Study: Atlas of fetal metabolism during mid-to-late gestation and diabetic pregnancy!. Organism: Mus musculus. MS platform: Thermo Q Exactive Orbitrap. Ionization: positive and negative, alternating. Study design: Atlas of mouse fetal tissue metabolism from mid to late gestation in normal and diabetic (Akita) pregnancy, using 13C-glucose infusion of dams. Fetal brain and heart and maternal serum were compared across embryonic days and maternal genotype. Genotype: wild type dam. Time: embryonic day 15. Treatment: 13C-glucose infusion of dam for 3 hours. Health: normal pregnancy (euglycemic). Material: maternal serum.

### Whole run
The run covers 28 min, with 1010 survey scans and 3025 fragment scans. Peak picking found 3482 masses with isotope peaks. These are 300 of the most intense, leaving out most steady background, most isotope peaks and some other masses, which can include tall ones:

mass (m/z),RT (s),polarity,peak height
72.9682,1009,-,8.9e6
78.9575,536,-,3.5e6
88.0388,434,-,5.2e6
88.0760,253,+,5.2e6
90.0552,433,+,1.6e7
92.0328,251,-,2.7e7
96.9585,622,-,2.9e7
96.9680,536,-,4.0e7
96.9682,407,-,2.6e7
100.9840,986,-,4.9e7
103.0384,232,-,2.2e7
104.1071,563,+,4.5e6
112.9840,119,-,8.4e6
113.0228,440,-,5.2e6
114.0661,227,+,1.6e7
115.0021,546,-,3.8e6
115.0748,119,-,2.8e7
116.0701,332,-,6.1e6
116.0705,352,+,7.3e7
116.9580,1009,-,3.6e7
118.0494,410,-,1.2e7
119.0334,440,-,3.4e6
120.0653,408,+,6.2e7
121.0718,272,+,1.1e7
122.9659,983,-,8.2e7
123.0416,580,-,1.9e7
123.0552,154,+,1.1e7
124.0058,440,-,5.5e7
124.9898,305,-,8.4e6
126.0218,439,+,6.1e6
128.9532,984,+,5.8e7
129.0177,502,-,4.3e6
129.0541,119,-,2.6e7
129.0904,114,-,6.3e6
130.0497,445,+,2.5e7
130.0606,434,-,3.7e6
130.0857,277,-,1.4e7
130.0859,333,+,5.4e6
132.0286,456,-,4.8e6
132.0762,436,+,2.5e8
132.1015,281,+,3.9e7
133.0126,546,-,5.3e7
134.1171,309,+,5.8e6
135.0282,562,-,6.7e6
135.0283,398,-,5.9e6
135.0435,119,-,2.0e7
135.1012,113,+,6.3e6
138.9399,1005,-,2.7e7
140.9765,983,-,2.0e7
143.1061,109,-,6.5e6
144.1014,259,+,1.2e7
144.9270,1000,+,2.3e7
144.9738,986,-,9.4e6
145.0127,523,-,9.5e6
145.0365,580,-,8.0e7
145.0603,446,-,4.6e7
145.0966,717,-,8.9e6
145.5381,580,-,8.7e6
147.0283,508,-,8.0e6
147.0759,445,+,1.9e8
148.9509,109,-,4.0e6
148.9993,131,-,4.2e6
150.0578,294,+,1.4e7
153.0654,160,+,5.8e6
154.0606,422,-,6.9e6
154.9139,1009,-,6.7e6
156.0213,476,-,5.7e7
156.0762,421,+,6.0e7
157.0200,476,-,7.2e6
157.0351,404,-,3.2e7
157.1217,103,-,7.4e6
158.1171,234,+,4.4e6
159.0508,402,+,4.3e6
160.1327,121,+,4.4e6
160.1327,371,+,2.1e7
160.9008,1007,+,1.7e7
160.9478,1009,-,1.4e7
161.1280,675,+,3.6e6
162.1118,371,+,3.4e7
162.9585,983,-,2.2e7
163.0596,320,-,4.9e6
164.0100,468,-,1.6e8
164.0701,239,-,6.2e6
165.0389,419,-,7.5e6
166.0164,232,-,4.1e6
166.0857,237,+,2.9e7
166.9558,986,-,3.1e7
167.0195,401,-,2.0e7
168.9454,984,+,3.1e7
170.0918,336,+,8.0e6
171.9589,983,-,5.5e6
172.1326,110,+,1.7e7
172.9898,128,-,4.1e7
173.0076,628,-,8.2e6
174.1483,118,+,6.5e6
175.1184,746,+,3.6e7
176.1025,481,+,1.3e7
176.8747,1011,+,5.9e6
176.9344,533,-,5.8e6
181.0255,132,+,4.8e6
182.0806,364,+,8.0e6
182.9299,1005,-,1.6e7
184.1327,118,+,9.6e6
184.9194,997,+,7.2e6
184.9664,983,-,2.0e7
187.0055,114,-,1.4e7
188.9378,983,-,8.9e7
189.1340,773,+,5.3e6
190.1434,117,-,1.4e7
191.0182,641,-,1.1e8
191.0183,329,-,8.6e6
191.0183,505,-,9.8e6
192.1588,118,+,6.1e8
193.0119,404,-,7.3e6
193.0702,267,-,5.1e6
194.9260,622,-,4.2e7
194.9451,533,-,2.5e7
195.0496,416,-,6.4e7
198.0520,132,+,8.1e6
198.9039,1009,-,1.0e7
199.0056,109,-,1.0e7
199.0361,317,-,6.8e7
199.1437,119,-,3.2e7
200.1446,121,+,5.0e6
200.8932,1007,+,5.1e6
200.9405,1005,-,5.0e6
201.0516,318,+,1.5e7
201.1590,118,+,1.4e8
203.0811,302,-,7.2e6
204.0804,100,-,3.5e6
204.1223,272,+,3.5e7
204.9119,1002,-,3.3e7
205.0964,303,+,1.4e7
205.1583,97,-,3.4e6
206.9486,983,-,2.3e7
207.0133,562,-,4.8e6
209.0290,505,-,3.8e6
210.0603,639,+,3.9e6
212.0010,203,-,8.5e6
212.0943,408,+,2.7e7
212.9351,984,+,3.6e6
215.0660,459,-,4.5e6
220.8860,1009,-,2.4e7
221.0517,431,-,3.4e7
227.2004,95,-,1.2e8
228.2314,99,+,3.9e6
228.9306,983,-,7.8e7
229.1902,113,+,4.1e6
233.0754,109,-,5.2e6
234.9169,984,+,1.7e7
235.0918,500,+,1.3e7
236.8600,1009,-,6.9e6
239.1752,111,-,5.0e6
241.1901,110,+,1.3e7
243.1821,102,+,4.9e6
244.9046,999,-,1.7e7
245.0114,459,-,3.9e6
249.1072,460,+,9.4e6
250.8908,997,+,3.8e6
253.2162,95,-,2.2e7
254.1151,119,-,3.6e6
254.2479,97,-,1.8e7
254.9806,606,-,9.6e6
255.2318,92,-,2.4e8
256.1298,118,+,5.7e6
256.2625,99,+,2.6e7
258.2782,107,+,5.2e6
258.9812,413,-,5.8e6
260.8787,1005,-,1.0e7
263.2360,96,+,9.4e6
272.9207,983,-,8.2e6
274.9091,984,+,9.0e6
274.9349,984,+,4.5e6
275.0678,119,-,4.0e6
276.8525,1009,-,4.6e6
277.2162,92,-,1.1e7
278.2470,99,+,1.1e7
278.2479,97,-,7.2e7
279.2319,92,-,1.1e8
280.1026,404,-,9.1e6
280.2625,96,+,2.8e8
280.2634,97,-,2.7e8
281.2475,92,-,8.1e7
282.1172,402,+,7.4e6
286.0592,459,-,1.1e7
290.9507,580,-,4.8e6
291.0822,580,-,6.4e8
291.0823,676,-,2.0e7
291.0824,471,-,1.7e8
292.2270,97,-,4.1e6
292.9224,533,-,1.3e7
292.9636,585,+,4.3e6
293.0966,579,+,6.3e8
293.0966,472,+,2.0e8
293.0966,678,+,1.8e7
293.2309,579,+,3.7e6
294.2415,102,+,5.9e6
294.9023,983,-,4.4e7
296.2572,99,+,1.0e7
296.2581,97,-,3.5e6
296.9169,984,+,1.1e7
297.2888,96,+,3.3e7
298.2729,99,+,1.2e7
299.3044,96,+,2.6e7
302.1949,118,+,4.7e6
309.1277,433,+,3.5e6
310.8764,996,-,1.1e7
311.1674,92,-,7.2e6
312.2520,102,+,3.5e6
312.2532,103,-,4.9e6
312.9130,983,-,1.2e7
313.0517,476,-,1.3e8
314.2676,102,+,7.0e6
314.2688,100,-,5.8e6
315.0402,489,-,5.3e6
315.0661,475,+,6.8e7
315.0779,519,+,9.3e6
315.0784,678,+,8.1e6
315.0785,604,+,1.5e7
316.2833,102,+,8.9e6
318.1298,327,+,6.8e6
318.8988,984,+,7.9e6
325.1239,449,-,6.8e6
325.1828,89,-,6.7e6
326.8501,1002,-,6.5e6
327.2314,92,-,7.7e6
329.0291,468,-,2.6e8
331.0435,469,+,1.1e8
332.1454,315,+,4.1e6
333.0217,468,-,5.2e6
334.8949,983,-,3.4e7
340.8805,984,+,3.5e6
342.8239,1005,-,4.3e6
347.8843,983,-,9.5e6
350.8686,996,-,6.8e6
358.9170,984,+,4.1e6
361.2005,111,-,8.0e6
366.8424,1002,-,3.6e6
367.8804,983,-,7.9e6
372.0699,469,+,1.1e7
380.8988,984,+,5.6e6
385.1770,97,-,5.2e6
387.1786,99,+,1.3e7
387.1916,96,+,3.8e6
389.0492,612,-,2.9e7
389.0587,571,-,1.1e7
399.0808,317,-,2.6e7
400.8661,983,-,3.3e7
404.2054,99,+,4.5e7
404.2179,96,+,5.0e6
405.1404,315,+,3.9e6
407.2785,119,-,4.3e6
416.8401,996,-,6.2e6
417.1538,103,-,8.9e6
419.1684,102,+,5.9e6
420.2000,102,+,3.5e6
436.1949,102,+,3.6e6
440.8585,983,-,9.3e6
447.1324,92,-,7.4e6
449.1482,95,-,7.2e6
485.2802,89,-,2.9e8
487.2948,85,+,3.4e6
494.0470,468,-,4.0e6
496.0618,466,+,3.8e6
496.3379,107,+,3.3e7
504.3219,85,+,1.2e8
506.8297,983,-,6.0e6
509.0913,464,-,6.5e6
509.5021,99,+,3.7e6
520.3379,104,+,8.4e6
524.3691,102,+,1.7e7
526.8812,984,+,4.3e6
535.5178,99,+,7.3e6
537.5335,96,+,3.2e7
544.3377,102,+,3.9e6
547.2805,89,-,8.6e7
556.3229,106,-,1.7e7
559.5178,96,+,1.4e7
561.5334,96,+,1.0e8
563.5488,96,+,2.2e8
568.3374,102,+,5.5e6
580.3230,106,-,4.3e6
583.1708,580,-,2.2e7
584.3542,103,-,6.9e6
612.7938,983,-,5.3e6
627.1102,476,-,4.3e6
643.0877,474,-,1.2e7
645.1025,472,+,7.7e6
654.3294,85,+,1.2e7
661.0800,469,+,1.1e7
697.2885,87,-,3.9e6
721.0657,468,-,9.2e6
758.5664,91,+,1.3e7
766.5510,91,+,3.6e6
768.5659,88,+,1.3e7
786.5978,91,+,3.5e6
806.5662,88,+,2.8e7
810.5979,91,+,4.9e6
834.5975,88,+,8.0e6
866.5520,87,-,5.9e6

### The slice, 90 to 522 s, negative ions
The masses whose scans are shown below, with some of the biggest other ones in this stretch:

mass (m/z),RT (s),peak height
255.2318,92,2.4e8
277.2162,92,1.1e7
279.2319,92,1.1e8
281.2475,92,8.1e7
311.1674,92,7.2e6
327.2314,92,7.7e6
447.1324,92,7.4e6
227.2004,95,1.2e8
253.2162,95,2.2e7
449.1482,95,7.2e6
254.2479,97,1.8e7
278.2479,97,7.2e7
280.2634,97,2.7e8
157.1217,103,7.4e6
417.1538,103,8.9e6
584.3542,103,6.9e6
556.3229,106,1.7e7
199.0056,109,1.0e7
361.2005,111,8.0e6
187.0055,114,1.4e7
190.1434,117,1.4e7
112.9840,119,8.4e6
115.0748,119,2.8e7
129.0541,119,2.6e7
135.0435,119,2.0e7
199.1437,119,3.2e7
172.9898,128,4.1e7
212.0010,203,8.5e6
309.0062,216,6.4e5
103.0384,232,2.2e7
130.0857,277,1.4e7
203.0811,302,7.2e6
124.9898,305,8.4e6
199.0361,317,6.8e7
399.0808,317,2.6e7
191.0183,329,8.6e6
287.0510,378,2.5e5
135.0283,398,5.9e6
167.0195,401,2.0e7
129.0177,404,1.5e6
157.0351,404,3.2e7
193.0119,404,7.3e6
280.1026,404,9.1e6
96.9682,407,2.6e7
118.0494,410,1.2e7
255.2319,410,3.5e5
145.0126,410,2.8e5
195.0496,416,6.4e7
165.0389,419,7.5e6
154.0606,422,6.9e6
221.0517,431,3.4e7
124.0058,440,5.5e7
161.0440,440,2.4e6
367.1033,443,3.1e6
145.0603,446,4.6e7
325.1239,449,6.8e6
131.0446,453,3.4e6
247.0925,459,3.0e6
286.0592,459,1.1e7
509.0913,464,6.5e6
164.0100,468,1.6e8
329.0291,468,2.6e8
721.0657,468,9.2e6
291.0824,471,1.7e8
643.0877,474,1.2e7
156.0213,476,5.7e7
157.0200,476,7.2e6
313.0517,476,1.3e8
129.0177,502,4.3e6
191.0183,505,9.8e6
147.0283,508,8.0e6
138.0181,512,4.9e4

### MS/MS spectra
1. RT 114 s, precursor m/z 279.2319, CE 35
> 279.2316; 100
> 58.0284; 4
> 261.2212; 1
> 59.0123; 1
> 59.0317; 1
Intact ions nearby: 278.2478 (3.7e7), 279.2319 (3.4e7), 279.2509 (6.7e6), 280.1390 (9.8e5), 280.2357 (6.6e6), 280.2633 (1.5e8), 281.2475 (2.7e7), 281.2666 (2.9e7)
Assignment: Ion formula C18H31O2-; adduct and structure open.

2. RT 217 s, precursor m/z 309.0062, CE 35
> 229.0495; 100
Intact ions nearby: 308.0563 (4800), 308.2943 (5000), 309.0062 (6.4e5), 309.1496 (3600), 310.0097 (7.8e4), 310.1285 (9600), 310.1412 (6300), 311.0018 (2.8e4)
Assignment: Ion formula C13H9O7S-; adduct and structure open.
Annotated peaks: 229.0495: C13H9O4- (SO3 lost)

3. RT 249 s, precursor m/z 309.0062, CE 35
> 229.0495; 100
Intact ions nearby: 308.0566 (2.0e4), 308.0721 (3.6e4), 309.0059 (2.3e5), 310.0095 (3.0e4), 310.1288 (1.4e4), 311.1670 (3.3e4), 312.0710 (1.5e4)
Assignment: Ion formula C13H9O7S-; adduct and structure open.
Annotated peaks: 229.0495: C13H9O4- (SO3 lost)

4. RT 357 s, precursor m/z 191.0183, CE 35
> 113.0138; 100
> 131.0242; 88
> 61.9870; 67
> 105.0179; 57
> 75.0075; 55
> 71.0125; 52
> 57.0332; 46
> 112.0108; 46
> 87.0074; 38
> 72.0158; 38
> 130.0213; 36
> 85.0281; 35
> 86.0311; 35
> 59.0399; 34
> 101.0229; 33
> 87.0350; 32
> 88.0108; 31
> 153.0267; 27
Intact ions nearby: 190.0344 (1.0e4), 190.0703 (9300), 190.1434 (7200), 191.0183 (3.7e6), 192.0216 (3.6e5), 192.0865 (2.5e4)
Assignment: Best ion formula, uncertain: C6H7O7-. A better scan would help confirm this. Some main peaks are unassigned, so the spectrum may be mixed.

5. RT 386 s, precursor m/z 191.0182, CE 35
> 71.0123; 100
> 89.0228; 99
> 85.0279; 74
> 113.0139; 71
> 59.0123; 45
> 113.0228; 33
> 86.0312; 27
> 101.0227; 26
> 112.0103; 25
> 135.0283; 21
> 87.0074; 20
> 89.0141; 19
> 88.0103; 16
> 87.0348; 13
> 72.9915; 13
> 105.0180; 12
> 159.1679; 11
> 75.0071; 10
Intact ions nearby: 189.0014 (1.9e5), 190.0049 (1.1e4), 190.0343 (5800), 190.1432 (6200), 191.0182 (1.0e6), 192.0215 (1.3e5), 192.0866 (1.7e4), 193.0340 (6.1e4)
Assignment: Best ion formula, uncertain: C6H7O7-. A better scan would help confirm this. Some main peaks are unassigned, so the spectrum may be mixed.

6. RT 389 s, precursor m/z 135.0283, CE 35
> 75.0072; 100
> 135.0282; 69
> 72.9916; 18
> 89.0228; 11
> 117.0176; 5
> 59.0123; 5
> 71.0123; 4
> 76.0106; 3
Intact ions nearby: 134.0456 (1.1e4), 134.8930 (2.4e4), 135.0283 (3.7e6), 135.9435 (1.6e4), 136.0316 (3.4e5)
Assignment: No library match. No confident formula. Losses from the precursor: CH2O2 to 89.0228, C2H4O2 to 75.0072.

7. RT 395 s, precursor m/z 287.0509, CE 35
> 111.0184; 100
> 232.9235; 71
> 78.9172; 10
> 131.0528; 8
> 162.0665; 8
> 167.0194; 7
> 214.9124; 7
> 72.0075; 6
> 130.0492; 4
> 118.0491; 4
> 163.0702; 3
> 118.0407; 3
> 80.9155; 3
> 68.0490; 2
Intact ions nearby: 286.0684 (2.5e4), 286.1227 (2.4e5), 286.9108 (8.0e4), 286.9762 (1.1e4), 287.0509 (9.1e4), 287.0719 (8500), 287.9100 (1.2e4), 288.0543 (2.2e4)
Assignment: Best ion formula, uncertain: C10H11N2O8-. A better scan would help confirm this. The spectrum may be mixed.

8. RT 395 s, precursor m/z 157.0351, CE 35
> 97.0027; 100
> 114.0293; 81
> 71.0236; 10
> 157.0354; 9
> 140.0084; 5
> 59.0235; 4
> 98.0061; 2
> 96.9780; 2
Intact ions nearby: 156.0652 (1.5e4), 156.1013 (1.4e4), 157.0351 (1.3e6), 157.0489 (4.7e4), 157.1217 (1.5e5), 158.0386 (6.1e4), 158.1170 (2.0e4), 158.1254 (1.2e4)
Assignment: Best ion formula, uncertain: C4H5N4O3-. This spectrum alone may not be enough to confirm it. Some main peaks are unassigned, so the spectrum may be mixed.

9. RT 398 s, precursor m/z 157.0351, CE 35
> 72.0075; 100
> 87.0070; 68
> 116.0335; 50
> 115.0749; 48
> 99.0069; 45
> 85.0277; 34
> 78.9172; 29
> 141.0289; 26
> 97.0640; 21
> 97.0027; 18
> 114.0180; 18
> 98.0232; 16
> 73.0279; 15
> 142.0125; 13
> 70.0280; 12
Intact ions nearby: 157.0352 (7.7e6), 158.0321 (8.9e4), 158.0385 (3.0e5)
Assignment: Likely Allantoin, NC(=O)NC1N=C(O)N=C1O (C4H6N4O3, [M-H]-). A better scan would help confirm this.
Candidates for C4H6N4O3 [M-H]-, with the chance of each: Allantoin, NC(=O)NC1N=C(O)N=C1O, p=0.88; not listed, p=0.12

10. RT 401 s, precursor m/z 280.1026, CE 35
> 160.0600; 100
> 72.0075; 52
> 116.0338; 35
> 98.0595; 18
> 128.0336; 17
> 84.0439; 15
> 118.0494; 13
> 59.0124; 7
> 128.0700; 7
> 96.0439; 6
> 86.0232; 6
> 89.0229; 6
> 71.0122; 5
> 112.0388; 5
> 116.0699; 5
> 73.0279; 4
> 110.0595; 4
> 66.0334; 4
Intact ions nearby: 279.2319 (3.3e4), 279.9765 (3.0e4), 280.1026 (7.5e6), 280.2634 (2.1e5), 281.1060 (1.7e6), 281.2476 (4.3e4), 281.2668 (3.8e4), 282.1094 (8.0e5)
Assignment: C10H18NO8-; most likely C10H19NO8 as [M-H]-. No structure assigned.

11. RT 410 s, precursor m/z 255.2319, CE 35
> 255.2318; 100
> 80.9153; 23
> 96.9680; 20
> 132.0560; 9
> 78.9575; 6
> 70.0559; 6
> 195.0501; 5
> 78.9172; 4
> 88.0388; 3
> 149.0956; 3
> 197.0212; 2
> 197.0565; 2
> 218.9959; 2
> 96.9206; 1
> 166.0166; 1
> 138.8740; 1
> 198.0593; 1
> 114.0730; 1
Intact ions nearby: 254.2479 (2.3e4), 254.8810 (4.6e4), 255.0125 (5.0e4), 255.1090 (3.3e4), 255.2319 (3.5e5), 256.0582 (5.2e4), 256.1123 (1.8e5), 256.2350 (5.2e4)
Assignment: Ion formula C16H31O2-; adduct and structure open.

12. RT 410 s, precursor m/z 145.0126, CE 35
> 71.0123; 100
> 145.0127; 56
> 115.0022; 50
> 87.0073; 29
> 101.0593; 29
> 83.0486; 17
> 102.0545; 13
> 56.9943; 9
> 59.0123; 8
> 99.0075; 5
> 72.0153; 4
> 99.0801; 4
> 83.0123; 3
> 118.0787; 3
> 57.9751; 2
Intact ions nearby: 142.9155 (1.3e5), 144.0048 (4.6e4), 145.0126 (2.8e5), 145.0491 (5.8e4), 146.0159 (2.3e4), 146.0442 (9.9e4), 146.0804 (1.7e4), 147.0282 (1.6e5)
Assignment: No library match. No confident formula. Losses from the precursor: CH2O to 115.0022, C2H2O3 to 71.0123.

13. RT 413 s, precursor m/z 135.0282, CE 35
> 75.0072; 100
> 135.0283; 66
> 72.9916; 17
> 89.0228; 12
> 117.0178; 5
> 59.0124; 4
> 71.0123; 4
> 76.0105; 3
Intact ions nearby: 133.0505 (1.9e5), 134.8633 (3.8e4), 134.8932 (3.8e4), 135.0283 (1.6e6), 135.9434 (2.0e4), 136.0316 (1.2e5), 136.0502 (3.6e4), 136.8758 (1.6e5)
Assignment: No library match. No confident formula. Losses from the precursor: CH2O2 to 89.0228, C2H4O2 to 75.0072.

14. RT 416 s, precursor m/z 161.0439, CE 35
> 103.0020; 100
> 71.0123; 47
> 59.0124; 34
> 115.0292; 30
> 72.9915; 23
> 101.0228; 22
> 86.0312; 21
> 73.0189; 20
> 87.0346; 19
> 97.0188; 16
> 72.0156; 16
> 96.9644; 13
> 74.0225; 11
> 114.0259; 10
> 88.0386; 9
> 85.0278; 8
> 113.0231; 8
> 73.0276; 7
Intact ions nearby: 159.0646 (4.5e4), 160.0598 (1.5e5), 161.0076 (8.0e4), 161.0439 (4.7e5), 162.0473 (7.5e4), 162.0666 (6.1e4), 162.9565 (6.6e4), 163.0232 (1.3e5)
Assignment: Best ion formula, uncertain: C6H9O5-. Some main peaks are unassigned, so the spectrum may be mixed.

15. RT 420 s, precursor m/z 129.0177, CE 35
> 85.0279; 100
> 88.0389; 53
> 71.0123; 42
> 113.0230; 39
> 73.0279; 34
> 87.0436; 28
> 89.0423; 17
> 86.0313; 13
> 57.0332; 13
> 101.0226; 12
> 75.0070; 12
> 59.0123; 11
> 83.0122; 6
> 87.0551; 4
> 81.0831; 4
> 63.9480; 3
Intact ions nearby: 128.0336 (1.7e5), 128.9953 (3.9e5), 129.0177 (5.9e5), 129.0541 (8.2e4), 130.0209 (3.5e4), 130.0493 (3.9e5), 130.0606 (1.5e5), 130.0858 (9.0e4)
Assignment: Best ion formula, uncertain: C5H5O4-. Some main peaks are unassigned, so the spectrum may be mixed.

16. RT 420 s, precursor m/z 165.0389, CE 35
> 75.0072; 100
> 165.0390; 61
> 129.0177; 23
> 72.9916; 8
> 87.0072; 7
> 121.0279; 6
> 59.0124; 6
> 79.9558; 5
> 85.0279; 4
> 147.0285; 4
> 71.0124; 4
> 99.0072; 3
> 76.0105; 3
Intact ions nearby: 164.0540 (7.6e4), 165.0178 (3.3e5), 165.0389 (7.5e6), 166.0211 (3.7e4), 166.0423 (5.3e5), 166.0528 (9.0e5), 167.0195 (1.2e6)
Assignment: Ion formula C5H9O6-; adduct and structure open. A better scan would help confirm this. Some main peaks are unassigned, so the spectrum may be mixed.

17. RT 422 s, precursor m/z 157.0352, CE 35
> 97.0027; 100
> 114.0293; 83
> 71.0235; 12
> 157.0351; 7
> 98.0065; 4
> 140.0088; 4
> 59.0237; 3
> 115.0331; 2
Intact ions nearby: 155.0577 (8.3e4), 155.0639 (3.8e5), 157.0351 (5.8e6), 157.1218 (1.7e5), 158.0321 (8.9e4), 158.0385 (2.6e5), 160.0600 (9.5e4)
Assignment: Best ion formula, uncertain: C4H5N4O3-. This spectrum alone may not be enough to confirm it. Some main peaks are unassigned, so the spectrum may be mixed.

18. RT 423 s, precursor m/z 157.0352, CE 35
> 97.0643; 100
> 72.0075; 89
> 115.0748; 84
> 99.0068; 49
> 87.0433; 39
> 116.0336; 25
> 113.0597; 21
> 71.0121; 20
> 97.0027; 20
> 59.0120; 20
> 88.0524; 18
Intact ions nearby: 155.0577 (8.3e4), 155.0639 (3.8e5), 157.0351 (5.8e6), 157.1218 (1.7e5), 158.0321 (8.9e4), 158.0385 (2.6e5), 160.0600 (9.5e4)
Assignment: Ion formula C4H5N4O3-; adduct and structure open. A better scan would help confirm this. Some main peaks are unassigned, so the spectrum may be mixed.

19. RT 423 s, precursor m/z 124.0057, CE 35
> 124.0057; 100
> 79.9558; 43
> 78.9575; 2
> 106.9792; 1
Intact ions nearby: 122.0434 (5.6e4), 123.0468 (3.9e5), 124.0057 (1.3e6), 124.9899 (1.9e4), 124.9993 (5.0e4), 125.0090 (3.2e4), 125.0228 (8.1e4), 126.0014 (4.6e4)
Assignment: Likely inorganic or metal-containing ion.

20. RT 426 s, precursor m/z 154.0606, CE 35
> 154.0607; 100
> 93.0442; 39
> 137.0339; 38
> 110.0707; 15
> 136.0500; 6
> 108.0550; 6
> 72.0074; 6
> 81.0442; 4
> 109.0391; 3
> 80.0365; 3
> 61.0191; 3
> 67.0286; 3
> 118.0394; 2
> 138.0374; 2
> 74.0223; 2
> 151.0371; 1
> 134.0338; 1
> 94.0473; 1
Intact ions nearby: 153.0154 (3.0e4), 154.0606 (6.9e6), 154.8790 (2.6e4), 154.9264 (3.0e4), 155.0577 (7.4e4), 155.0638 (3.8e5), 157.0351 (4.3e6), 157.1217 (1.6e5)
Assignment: Ion formula C6H8N3O2-; adduct and structure open. A better scan would help confirm this.

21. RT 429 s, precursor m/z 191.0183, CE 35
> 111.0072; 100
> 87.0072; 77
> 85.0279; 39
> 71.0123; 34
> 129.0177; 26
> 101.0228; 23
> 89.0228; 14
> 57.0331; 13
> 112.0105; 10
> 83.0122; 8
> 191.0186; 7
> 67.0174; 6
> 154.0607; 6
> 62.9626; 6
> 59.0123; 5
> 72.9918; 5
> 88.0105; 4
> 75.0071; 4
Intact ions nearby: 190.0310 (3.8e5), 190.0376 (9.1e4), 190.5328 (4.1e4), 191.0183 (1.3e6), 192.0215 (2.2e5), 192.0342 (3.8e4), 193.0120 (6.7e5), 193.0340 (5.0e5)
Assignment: Ion formula C6H7O7-; adduct and structure open. A better scan would help confirm this. Some main peaks are unassigned, so the spectrum may be mixed.

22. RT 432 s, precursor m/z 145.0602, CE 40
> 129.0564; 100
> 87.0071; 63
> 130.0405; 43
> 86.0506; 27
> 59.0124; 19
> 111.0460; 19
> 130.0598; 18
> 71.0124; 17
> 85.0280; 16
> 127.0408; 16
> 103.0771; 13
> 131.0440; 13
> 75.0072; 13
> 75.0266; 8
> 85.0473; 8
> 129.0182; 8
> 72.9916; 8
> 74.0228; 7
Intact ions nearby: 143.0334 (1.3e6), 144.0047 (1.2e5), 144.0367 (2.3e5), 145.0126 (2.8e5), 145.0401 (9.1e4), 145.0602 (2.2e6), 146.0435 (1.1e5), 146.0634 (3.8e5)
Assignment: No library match. No confident formula.

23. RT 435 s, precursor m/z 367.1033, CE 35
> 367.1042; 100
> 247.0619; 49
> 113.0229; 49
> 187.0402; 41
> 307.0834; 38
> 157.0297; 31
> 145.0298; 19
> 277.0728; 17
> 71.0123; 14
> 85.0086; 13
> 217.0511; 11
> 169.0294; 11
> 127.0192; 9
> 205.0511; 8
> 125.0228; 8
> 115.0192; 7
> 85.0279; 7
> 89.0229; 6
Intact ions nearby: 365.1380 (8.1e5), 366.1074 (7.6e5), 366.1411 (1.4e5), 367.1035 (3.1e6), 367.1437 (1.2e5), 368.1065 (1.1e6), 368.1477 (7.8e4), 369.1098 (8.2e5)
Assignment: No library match. Tentative formulas, best first: C18H15N4O5- 0.30. Losses from the precursor: C2H4O2 to 307.0834, C6H10O5 to 205.0511, C6H12O6 to 187.0402.

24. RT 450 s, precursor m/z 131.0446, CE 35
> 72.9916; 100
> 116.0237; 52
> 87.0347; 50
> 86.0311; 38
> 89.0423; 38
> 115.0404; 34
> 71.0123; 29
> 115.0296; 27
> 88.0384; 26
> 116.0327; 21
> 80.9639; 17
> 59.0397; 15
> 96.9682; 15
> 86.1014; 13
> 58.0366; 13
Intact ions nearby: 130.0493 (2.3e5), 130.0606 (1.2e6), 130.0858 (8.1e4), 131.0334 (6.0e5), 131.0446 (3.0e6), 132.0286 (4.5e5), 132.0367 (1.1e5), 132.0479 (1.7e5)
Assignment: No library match. No confident formula. Losses from the precursor: HNCO to 88.0384.

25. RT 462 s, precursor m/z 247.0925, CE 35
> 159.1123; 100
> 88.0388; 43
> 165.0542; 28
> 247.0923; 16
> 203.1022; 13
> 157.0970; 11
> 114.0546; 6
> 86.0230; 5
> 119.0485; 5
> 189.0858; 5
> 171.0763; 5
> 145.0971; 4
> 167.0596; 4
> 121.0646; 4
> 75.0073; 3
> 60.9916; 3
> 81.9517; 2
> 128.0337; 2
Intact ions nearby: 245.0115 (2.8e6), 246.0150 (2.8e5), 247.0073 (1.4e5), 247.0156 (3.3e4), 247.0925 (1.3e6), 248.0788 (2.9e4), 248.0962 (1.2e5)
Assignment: Ion formula C9H15N2O6-; adduct and structure open.

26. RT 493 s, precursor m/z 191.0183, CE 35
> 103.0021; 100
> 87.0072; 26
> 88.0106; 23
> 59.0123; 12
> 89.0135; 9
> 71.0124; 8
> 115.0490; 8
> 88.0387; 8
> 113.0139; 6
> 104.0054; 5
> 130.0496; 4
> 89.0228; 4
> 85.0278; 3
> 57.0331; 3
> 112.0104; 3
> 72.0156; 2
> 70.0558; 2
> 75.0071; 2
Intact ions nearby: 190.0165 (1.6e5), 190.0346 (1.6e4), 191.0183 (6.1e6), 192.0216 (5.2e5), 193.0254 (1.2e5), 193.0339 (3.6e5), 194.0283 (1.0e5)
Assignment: Best ion formula, uncertain: C6H7O7-. Some main peaks are unassigned, so the spectrum may be mixed.

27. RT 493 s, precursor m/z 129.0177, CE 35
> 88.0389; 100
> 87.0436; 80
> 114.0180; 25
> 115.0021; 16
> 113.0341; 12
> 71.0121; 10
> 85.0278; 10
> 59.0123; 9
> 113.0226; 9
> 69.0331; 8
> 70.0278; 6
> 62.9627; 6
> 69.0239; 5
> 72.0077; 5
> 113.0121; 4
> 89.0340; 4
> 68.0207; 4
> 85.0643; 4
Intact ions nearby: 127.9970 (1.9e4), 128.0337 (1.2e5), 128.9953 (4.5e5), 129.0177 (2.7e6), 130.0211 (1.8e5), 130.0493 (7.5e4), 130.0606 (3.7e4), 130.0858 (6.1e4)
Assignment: Best ion formula, uncertain: C5H5O4-. Some main peaks are unassigned, so the spectrum may be mixed.

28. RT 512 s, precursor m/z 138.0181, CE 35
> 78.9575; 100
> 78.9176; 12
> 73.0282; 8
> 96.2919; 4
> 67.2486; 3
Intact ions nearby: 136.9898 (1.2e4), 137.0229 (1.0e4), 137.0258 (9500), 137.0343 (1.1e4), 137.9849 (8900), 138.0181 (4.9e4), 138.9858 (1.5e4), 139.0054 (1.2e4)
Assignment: Likely inorganic or metal-containing ion. A better scan would help confirm this.

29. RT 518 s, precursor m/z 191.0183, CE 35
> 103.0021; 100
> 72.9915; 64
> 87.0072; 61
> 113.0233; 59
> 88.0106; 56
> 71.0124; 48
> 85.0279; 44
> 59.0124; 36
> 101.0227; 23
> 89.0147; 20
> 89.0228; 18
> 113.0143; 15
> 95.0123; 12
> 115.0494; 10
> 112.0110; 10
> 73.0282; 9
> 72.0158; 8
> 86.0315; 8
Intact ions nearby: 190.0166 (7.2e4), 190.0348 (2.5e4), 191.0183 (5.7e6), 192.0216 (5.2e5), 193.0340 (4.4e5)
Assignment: Best ion formula, uncertain: C6H7O7-. Some main peaks are unassigned, so the spectrum may be mixed.

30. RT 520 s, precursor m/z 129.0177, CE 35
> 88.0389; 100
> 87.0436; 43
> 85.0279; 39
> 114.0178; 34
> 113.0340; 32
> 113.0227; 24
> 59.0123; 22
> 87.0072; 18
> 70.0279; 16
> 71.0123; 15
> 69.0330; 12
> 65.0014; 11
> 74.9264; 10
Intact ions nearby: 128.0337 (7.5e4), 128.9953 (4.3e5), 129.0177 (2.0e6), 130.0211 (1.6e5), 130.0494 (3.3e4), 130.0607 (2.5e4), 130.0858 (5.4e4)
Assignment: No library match. No confident formula. Losses from the precursor: C2H2O to 87.0072, CO2 to 85.0279, CH2O2 + H2O to 65.0014.

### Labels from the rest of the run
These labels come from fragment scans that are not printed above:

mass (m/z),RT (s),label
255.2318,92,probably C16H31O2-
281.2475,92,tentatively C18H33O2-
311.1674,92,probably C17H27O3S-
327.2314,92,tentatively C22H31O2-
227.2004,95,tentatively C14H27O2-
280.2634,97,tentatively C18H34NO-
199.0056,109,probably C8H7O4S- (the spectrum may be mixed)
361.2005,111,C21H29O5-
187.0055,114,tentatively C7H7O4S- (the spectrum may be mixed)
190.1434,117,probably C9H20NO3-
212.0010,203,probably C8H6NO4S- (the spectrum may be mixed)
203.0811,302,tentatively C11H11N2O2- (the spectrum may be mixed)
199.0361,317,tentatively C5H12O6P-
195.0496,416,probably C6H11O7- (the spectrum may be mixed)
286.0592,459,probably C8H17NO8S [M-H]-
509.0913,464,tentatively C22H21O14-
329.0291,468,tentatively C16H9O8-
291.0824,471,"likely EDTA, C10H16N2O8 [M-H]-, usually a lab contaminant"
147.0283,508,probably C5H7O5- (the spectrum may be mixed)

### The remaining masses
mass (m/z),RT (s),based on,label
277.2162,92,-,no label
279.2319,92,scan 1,probably C18H31O2-
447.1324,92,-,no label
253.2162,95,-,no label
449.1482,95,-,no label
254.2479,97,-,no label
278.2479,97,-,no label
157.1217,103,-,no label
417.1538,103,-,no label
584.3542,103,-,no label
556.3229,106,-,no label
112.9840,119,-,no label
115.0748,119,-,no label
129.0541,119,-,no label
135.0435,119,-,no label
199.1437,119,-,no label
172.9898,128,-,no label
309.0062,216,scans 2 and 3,C13H9O7S-
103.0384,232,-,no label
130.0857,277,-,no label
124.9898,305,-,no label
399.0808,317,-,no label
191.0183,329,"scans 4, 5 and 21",tentatively C6H7O7- (the spectrum may be mixed)
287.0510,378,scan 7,tentatively C10H11N2O8- (the spectrum may be mixed)
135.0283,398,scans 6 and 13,no label
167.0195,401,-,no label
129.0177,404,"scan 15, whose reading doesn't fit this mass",no label
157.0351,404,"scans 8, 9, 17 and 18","likely Allantoin, C4H6N4O3 [M-H]-"
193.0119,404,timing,probably [M+Cl]- of the molecule that gives 157.0351 (likely Allantoin)
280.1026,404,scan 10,probably C10H19NO8 [M-H]-
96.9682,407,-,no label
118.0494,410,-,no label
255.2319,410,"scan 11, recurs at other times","probably C16H31O2- (perhaps background, or a peak's tail)"
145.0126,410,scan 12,no label
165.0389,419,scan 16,probably C5H9O6- (the spectrum may be mixed)
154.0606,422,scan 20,probably C6H8N3O2-
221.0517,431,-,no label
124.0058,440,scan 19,probably an inorganic or metal-containing ion
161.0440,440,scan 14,tentatively C6H9O5- (the spectrum may be mixed)
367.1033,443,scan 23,no label
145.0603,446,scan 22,no label
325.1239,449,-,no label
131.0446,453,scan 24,no label
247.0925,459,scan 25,probably C9H15N2O6-
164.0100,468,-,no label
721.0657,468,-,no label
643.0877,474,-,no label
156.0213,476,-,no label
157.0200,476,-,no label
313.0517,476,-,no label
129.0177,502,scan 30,no label
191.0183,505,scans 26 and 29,tentatively C6H7O7- (the spectrum may be mixed)
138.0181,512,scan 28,probably an inorganic or metal-containing ion

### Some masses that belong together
- At 404 s, 2 masses probably come from one molecule, likely Allantoin (C4H6N4O3): 157.0351 [M-H]- and 193.0119 [M+Cl]-.